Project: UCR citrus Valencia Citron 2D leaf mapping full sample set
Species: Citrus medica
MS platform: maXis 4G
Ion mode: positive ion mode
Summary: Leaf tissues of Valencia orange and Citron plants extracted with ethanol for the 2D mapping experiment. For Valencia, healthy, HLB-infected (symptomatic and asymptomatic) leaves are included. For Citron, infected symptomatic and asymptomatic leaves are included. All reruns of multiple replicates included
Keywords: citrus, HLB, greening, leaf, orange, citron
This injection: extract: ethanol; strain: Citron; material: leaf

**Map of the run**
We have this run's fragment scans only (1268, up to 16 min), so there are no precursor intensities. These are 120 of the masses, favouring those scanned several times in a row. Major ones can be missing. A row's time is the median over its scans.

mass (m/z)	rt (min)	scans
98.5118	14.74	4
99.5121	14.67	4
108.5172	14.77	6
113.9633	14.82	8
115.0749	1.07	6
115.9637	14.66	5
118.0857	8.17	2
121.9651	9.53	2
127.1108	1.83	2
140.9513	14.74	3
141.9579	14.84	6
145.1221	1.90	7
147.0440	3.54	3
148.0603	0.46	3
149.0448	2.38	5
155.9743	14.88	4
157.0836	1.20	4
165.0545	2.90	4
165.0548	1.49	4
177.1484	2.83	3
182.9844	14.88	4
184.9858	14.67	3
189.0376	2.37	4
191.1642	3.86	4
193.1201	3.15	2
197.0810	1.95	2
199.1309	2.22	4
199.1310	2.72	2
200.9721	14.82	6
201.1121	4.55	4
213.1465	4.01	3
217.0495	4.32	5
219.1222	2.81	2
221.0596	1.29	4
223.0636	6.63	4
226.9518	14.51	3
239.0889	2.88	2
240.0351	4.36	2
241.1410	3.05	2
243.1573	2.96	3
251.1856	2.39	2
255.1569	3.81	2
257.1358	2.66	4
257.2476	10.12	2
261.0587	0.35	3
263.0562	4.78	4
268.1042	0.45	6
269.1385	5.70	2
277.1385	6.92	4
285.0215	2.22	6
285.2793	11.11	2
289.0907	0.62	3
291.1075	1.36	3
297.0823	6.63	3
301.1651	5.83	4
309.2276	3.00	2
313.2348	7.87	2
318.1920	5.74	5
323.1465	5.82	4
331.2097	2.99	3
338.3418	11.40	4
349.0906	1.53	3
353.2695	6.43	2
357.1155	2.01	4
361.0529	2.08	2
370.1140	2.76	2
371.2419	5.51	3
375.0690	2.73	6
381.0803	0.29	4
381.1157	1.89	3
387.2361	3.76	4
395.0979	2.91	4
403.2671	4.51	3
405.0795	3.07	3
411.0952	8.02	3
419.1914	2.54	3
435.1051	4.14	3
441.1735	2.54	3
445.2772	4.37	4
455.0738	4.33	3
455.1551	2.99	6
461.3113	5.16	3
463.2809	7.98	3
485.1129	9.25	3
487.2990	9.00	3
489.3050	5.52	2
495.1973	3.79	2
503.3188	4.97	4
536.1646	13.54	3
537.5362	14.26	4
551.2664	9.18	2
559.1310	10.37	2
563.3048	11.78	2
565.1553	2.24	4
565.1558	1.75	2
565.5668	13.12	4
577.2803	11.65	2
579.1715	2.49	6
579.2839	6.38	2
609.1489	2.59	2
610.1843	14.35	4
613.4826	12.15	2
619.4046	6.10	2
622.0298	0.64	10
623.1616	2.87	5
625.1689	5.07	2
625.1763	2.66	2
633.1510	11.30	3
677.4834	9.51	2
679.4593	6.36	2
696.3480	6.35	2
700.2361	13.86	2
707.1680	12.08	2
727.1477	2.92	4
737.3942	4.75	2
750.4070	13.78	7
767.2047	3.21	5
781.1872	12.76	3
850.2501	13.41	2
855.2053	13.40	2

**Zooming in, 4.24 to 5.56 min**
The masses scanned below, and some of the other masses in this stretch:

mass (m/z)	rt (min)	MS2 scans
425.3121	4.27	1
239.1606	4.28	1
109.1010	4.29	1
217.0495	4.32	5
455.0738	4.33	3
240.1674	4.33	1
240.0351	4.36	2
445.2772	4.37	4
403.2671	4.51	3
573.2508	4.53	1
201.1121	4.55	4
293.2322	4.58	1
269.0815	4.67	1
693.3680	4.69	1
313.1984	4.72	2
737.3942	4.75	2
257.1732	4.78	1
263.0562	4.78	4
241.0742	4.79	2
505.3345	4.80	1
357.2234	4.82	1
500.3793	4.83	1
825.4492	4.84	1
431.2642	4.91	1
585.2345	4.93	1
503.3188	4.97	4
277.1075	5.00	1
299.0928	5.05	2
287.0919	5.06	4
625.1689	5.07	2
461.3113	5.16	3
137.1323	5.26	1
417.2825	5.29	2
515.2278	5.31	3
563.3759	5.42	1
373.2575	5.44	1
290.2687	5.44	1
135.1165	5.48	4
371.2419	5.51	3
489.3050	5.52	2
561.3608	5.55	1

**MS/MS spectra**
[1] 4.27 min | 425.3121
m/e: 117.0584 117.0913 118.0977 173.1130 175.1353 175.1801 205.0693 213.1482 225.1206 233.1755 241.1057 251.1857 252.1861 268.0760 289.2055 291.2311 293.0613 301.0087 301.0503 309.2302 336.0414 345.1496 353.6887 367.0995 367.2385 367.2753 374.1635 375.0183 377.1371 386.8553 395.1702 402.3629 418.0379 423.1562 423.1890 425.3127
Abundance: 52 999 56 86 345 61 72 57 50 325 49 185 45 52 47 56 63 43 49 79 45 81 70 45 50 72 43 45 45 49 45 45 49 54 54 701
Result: Likely PPG (7), CC(O)COC(C)COC(C)COC(C)COC(C)COC(C)COC(C)CO (C21H44O8, [M+H]+). (p = 0.81).
Peak assignments: 425.3127 precursor | 291.2311 C19H31O2+ | 251.1857 C12H27O5+ | 233.1755 C12H25O4+ | 213.1482 C12H21O3+ | 205.0693 C8H13O6+ | 117.0913 C6H13O2+
Chance of each structure for C21H44O8 [M+H]+: PPG (7), CC(O)COC(C)COC(C)COC(C)COC(C)COC(C)COC(C)CO 0.81 | not listed 0.19

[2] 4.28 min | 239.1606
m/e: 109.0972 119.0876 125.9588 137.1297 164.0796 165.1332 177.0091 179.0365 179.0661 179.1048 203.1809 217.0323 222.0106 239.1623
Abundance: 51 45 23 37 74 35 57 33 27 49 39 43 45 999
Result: Composition C12H24NaO3+; not identified further. Another ion of the same compound would help confirm this.

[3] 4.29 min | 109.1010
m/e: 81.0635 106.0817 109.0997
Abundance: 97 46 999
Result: Composition C8H13+; not identified further. A better scan would help confirm this.

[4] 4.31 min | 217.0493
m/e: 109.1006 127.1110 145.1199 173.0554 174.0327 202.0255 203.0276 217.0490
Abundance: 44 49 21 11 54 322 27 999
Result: Ion C12H9O4+, likely [M+H]+ of C12H8O4; structure open. A better scan would help confirm this. (p = 0.84).
Chance of each structure for C12H8O4 [M+H]+: Isobergaptene, COc1cc2occc2c2oc(=O)ccc12 0.14 | Bergapten, COc1c2ccoc2cc2oc(=O)ccc12 0.10 | 4-methoxyfuro[2,3-f][1]benzofuran-8-carbaldehyde, COc1c2ccoc2c(C=O)c2ccoc12 0.07 | 4-methoxyfuro[2,3-f]chromen-7-one, COc1cc2oc(=O)ccc2c2occc12 0.07 | 4-methoxyfuro[2,3-g]chromen-6-one, COc1c2ccoc2cc2ccc(=O)oc12 0.03 | not listed 0.59

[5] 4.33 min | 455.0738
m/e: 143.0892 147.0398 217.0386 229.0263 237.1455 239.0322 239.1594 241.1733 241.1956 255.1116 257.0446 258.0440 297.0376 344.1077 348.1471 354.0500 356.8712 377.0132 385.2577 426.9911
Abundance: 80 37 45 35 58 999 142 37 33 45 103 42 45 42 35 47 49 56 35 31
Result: Comes out with scan 4, and together they fit one molecule, C12H8O4, as [M+H]+ there and [2M+Na]+ here. The ion is then C24H16NaO8+.
Peak assignments: 257.0446 C14H9O5+

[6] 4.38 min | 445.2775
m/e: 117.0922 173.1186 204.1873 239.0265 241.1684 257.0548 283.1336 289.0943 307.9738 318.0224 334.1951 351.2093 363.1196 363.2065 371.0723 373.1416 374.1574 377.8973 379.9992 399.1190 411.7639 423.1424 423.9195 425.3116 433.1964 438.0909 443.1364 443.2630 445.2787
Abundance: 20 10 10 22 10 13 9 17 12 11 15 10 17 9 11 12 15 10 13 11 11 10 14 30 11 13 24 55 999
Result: Ion formula probably C21H42NaO8+. Another ion of the same compound would help confirm this.

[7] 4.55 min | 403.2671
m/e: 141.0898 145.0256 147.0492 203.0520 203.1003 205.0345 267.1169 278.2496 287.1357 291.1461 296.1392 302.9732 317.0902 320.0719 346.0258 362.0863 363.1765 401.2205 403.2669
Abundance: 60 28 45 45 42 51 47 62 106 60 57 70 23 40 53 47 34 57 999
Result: Ion formula probably C19H40NaO7+. Another ion of the same compound would help confirm this.

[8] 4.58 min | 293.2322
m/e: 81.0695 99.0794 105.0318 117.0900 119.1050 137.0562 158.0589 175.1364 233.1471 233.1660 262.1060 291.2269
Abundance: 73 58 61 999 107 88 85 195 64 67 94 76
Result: Ion formula probably C15H33O5+. A better scan would help confirm this. (p = 0.77).
Peak assignments: 119.1050 C6H15O2+ | 117.0900 C6H13O2+ | 99.0794 C6H11O+ | 81.0695 C6H9+

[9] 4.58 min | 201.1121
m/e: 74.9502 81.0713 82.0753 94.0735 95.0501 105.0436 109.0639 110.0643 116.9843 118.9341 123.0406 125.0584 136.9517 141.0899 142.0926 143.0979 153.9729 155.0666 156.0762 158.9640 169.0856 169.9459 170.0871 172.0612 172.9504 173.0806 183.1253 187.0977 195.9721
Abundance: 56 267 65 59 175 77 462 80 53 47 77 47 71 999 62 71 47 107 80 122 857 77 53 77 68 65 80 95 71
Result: Ion C10H17O4+, likely [M+H]+ of C10H16O4; structure open. (p = 0.72).
Peak assignments: 173.0806 C8H13O4+ | 169.0856 C9H13O3+ | 141.0899 C8H13O2+ | 125.0584 C7H9O2+ | 109.0639 C7H9O+ | 95.0501 C6H7O+
Chance of each structure for C10H16O4 [M+H]+: dimethyl cyclohexanedicarboxylate, COC(=O)C1CCC(C(=O)OC)CC1 0.19 | dimethyl (1R,2R)-cyclohexane-1,2-dicarboxylate, COC(=O)C1CCCCC1C(=O)OC 0.04 | not listed 0.77

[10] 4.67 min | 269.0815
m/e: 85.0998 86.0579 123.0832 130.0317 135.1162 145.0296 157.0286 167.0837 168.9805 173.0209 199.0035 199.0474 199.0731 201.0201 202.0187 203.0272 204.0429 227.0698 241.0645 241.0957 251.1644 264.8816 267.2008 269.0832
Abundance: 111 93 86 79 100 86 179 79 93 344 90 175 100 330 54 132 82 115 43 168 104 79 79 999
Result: Precursor loses C2H2O to 227.0698, C5H8 to 201.0201. No formula scored well. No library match.

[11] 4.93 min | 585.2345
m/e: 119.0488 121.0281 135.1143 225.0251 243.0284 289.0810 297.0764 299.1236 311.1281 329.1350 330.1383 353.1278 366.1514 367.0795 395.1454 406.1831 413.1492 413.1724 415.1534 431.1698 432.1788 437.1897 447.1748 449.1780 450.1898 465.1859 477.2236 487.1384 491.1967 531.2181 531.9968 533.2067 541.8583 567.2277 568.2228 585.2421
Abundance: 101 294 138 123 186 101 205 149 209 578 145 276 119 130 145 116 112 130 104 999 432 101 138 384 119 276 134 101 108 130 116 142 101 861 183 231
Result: Candidate ion formulas, none certain: C35H34N2NaO5+, score 0.14. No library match.

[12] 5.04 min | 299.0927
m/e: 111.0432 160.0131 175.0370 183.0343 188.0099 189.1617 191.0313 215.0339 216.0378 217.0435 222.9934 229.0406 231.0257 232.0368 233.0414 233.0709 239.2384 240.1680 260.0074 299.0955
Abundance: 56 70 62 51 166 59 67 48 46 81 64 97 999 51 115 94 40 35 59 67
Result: Ion formula probably C17H15O5+. A better scan would help confirm this. Some main peaks are unassigned, so the spectrum may be mixed.

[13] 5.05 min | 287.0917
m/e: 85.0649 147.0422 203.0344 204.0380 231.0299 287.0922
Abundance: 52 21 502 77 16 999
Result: [M+H]+ of Oxypeucedanin (C16H14O5); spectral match. CC1(C)OC1COc1c2ccoc2cc2oc(=O)ccc12.
Peak assignments: 287.0922 precursor | 203.0344 C11H7O4+

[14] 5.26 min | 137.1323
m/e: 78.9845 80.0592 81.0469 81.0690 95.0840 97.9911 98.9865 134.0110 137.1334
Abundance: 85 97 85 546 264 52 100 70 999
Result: Composition C10H17+; not identified further. (p = 1.00).
Peak assignments: 137.1334 precursor | 95.0840 C7H11+ | 81.0690 C6H9+

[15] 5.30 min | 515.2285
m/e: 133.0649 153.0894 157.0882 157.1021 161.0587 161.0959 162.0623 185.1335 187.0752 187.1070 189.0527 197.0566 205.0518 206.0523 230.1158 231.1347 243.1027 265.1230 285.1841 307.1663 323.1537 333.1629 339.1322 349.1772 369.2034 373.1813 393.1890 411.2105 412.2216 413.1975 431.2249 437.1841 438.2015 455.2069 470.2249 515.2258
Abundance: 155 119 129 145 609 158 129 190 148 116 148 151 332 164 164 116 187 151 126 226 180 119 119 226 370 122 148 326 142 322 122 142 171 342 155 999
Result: Ion formula probably C28H35O9+. (p = 0.59).
Peak assignments: 515.2258 precursor | 455.2069 C26H31O7+ | 413.1975 C24H29O6+ | 393.1890 C21H29O7+ | 373.1813 C25H25O3+ | 369.2034 C23H29O4+ | 349.1772 C23H25O3+ | 333.1629 C26H21+ | 307.1663 C21H23O2+ | 285.1841 C19H25O2+ | 265.1230 C18H17O2+ | 243.1027 C15H15O3+ | 189.0527 C11H9O3+ | 187.0752 C12H11O2+ | 185.1335 C14H17+ | 161.0959 C11H13O+ | 161.0587 C10H9O2+ | 157.1021 C12H13+ | 153.0894 C9H13O2+ | 133.0649 C9H9O+

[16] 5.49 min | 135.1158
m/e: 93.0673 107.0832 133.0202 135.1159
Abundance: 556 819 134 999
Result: Composition C10H15+; not identified further. A better scan would help confirm this. Some main peaks are unassigned, so the spectrum may be mixed.

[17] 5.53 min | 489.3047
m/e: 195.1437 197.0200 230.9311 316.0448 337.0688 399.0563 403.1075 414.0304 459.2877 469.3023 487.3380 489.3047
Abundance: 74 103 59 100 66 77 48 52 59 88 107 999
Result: Ion formula probably C23H46NaO9+. Another ion of the same compound would help confirm this.

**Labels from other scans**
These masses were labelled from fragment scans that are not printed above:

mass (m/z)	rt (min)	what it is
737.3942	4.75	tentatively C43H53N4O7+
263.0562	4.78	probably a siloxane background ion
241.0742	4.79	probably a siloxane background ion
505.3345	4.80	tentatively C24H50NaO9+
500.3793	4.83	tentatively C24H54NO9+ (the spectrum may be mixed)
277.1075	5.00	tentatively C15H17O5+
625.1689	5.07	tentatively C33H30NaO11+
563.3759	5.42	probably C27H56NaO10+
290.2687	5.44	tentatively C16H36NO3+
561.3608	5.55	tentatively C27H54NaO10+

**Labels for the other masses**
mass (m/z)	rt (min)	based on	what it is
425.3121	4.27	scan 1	likely PPG (7), C21H44O8 [M+H]+, usually a lab contaminant
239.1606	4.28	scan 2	probably C12H24NaO3+
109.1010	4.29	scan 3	probably C8H13+
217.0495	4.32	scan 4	probably C12H8O4 [M+H]+
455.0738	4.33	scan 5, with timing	probably [2M+Na]+ of the molecule that gives 217.0495 (C12H8O4)
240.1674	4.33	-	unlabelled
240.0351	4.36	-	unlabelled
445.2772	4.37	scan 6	tentatively C21H42NaO8+
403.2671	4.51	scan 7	tentatively C19H40NaO7+
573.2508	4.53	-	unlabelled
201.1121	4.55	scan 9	probably C10H16O4 [M+H]+
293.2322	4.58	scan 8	tentatively C15H33O5+
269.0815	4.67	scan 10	unlabelled
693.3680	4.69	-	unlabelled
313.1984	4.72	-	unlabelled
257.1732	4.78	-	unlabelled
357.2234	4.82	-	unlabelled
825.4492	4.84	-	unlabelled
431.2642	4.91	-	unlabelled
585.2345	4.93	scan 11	unlabelled
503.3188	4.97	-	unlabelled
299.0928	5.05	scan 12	tentatively C17H15O5+ (the spectrum may be mixed)
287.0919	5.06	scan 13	putatively Oxypeucedanin, C16H14O5 [M+H]+
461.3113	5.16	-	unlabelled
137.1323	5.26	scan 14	C10H17+
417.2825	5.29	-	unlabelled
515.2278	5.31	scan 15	tentatively C28H35O9+
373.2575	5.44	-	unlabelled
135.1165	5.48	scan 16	probably C10H15+ (the spectrum may be mixed)
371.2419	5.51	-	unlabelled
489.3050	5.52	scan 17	tentatively C23H46NaO9+

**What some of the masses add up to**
- At 4.32 min, 2 masses probably come from one molecule, C12H8O4: 217.0495 [M+H]+ and 455.0738 [2M+Na]+.